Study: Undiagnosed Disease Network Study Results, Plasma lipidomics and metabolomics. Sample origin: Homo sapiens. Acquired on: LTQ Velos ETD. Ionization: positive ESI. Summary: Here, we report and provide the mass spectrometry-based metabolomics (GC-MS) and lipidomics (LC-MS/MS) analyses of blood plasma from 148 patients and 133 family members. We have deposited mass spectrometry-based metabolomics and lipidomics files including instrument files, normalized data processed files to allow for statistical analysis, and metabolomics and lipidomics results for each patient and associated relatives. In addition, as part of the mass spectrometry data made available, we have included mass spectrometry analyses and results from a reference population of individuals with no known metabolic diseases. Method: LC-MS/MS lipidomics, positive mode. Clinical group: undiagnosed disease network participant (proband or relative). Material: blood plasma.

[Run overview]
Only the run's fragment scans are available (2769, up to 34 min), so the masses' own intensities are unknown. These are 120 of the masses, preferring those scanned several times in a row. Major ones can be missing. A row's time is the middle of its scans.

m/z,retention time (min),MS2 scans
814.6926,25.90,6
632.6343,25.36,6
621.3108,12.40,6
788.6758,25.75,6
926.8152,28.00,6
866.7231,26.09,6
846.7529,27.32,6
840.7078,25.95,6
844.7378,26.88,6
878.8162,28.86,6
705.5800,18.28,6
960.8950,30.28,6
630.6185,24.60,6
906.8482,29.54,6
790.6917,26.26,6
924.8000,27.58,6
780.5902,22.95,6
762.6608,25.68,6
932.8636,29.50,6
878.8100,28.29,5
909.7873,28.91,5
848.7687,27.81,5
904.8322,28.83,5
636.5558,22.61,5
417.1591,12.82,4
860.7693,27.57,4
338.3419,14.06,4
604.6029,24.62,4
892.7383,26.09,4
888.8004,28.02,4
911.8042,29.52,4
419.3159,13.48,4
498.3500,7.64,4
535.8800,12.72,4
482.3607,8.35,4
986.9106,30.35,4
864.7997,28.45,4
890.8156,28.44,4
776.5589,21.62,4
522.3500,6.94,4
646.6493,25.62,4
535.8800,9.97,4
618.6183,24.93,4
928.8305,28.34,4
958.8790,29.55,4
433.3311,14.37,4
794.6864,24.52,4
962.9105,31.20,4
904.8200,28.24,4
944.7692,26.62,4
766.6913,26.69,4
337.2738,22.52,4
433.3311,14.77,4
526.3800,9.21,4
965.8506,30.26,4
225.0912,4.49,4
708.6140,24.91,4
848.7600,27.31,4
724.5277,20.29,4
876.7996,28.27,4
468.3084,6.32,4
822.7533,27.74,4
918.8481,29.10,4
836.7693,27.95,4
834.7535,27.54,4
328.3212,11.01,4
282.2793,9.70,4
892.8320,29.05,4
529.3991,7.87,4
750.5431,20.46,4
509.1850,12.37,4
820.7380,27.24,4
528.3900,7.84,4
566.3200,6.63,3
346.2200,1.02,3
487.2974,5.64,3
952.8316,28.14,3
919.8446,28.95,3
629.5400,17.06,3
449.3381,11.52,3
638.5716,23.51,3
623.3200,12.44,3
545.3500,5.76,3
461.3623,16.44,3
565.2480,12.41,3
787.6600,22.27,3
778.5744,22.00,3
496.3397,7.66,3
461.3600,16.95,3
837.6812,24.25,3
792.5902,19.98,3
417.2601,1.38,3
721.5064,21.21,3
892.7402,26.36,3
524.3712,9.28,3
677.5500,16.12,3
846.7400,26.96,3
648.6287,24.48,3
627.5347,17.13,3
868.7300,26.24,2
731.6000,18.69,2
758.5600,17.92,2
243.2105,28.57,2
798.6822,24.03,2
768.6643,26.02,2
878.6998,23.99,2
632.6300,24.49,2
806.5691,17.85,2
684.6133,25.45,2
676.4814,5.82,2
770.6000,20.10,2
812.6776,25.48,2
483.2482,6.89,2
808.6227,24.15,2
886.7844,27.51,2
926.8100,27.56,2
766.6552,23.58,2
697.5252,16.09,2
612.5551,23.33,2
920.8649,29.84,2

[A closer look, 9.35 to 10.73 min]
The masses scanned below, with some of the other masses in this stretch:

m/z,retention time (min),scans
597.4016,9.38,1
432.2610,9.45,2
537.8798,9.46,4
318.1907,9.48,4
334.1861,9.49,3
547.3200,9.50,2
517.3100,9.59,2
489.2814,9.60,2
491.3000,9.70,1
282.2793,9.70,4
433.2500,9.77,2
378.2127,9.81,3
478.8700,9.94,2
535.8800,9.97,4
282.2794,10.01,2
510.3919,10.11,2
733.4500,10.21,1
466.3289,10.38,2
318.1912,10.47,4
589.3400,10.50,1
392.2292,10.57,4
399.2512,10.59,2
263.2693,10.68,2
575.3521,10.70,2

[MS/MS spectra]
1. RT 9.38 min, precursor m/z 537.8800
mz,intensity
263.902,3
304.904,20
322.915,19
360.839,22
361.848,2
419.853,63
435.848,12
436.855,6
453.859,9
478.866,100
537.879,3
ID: Likely inorganic or metal-containing ion. Confidence 0.80.

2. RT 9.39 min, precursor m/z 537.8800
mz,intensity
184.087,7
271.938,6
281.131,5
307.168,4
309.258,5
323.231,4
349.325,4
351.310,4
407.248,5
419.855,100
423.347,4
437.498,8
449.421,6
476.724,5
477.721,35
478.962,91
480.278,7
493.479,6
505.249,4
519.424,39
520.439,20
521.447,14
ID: Likely inorganic or metal-containing ion. A better scan would help confirm this. Confidence 0.78.

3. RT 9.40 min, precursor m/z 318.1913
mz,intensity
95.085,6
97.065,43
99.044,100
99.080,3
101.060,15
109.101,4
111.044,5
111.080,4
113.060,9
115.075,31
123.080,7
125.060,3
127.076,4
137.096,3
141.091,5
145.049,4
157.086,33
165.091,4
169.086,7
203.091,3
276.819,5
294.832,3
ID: Assigned product ions: 157.086 C8H13O3+, 99.044 C5H7O2+, 97.065 C6H9O+. C15H28NO6+; most likely C15H24O6 as [M+NH4]+. No structure assigned. Confidence 0.88.
Possible structures for C15H24O6 [M+NH4]+ (probability):
- CC=COC1C(C2COC(C)(C)O2)OC2OC(C)(C)OC21, p=0.11
- not listed, p=0.89

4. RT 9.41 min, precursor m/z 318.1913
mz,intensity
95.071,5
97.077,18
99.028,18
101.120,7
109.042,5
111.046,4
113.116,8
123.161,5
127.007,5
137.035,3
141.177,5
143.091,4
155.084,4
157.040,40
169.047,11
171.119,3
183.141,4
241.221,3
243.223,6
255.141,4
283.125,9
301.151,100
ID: The ion is C15H28NO6+. A better scan would help confirm this.

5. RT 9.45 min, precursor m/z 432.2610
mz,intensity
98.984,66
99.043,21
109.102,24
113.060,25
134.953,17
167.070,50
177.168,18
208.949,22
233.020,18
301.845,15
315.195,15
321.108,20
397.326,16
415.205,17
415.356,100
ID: Low-mass fragments fit 113.060 C6H9O2+, 109.102 C8H13+.

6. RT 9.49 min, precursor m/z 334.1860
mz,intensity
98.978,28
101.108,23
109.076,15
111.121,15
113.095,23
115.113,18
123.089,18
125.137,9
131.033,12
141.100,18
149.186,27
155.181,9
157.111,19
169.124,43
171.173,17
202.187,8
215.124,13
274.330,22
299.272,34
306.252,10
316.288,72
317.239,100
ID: Low-mass fragments fit 109.076 C6H9N2+, 101.108 C5H13N2+.

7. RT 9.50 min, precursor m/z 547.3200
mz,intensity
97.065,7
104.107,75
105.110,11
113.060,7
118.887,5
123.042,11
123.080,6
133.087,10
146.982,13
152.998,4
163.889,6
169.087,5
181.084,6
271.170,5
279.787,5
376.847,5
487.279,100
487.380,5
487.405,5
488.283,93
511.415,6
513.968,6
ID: Low-mass fragments fit 169.087 C9H13O3+, 113.060 C6H9O2+, 104.107 C5H14NO+, 97.065 C6H9O+. Often a marker: 104.107 (choline); isomers are possible.

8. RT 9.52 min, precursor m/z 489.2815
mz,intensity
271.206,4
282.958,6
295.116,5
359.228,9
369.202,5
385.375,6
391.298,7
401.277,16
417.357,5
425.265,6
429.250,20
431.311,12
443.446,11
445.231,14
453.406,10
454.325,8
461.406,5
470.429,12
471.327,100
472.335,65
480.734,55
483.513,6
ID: Ion formula probably C26H42NaO7+. A better scan would help confirm this.

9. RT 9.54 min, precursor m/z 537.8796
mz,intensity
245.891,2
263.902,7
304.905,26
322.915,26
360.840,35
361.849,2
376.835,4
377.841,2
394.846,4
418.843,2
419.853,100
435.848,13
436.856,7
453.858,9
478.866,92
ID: Likely inorganic or metal-containing ion. Confidence 0.80.

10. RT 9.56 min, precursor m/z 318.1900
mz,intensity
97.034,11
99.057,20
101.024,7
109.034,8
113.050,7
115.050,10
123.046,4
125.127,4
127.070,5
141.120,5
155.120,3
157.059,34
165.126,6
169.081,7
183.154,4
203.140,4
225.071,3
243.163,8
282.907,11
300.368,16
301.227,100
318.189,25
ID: The ion is C15H28NO6+. A better scan would help confirm this. Much of the strong signal is not assigned to this ion.

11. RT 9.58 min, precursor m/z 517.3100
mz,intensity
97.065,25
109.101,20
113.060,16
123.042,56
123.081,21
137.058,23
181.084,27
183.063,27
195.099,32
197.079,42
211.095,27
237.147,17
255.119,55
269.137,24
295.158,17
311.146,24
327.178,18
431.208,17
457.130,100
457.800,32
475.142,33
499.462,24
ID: Low-mass fragments fit 123.081 C8H11O+, 113.060 C6H9O2+, 109.101 C8H13+.

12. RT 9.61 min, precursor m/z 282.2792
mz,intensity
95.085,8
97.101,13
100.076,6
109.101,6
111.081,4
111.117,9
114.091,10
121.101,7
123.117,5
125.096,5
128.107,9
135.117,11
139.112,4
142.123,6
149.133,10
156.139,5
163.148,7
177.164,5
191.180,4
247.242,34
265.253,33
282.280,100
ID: Precursor loses NH3 to 265.253, H2O + NH3 to 247.242. Tentatively the lipid FA 18:1 amide (C18H35NO, [M+H]+). Confidence 0.53.

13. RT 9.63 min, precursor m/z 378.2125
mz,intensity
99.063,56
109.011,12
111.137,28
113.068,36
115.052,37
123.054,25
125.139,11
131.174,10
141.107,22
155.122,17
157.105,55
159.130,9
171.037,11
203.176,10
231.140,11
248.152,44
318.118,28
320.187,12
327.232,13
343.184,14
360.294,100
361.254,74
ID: Ion formula probably C17H32NO8+. A better scan would help confirm this.

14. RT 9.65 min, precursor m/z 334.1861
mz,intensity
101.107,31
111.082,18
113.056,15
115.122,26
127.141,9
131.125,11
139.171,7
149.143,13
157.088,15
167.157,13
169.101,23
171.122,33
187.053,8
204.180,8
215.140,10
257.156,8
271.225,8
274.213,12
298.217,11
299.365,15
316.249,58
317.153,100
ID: Low-mass fragments fit 115.122 C6H15N2+, 101.107 C5H13N2+.

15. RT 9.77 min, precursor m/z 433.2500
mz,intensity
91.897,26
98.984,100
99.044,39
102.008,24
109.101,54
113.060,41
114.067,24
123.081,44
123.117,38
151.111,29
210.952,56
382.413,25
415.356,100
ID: Low-mass fragments fit 123.117 C9H15+, 123.081 C8H11O+, 113.060 C6H9O2+, 109.101 C8H13+.

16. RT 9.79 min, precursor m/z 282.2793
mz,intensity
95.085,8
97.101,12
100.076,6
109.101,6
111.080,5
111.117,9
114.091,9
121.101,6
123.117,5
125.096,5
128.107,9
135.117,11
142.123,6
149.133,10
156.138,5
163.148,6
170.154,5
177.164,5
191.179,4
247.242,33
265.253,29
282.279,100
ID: Precursor loses NH3 to 265.253, H2O + NH3 to 247.242. Tentatively the lipid FA 18:1 amide (C18H35NO, [M+H]+). Confidence 0.53.

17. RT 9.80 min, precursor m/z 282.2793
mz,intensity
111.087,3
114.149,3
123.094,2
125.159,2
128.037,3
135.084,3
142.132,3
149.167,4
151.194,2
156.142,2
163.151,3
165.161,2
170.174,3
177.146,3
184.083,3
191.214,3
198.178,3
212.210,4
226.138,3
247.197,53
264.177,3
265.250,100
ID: Ion formula probably C18H36NO+.

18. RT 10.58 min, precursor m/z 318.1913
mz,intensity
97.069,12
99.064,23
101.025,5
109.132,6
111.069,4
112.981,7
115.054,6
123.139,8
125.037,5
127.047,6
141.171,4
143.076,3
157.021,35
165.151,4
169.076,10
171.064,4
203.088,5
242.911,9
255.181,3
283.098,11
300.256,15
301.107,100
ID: The ion is C15H28NO6+. A better scan would help confirm this. Much of the strong signal is not assigned to this ion.

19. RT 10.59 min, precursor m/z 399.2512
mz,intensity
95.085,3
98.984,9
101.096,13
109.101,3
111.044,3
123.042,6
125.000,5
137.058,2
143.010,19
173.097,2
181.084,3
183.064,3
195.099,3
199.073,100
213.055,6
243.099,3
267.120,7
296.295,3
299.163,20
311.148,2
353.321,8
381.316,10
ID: [M+H]+ of C18H39O7P, probably Tri(butoxyethyl)phosphate, CCCCOCCOP(=O)(OCCOCCCC)OCCOCCCC. Confidence 0.89. Class: Organic phosphoric acids and derivatives.
Possible structures for C18H39O7P [M+H]+ (probability):
- Tri(butoxyethyl)phosphate, CCCCOCCOP(=O)(OCCOCCCC)OCCOCCCC, p=0.89
- not listed, p=0.11

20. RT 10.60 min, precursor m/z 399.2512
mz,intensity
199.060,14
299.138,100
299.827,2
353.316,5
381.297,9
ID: The ion is C18H40O7P+. A better scan would help confirm this. Much of the strong signal is not assigned to this ion.

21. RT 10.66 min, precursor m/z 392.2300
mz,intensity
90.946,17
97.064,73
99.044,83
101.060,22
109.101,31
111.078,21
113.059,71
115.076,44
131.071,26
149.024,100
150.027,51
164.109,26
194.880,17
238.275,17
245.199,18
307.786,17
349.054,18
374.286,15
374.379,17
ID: Low-mass fragments fit 131.071 C6H11O3+, 115.076 C6H11O2+, 109.101 C8H13+, 101.060 C5H9O2+, 99.044 C5H7O2+.

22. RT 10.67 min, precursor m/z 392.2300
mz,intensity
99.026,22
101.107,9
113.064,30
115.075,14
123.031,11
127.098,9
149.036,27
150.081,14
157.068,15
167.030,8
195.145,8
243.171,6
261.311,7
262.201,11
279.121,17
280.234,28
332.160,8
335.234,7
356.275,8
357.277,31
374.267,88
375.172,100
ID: Low-mass fragments fit 127.098 C5H11N4+, 101.107 C5H13N2+.

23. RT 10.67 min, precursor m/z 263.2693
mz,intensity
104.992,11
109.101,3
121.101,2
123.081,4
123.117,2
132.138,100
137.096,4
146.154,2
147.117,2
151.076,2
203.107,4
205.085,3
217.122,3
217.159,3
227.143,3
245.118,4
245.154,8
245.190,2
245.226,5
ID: Ion formula probably C14H35N2O2+. Confidence 0.74.

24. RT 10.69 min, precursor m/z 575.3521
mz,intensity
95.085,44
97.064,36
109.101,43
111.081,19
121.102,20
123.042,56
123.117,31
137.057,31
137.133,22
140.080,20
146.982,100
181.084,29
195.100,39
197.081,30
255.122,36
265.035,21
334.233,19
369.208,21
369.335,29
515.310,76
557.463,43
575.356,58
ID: Low-mass fragments fit 137.133 C10H17+, 123.117 C9H15+, 121.102 C9H13+, 109.101 C8H13+, 95.085 C7H11+.

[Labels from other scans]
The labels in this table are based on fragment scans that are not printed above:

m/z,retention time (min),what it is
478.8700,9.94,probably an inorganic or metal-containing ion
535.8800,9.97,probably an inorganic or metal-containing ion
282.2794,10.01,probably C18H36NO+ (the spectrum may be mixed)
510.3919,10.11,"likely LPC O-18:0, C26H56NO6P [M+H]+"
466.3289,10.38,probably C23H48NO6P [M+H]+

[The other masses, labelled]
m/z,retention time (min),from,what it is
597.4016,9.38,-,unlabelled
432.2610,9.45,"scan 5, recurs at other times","unlabelled (perhaps background, or a peak's tail)"
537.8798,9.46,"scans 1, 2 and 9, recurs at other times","probably an inorganic or metal-containing ion (perhaps background, or a peak's tail)"
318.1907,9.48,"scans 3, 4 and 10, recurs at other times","probably C15H24O6 [M+NH4]+ (perhaps background, or a peak's tail)"
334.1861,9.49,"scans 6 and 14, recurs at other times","unlabelled (perhaps background, or a peak's tail)"
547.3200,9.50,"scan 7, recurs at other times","unlabelled (perhaps background, or a peak's tail)"
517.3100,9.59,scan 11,unlabelled
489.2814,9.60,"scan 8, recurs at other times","tentatively C26H42NaO7+ (perhaps background, or a peak's tail)"
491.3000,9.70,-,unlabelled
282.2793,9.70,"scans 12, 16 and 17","tentatively FA 18:1 amide, C18H35NO [M+H]+, usually a lab contaminant"
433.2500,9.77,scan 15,unlabelled
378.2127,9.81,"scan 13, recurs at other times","tentatively C17H32NO8+ (perhaps background, or a peak's tail)"
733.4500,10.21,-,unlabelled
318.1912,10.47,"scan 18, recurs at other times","probably C15H28NO6+ (the spectrum may be mixed) (perhaps background, or a peak's tail)"
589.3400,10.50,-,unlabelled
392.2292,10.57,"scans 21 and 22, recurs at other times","unlabelled (perhaps background, or a peak's tail)"
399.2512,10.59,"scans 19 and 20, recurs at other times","likely Tri(butoxyethyl)phosphate, C18H39O7P [M+H]+, usually a lab contaminant (perhaps background, or a peak's tail)"
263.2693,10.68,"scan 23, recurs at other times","tentatively C14H35N2O2+ (perhaps background, or a peak's tail)"
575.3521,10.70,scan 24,unlabelled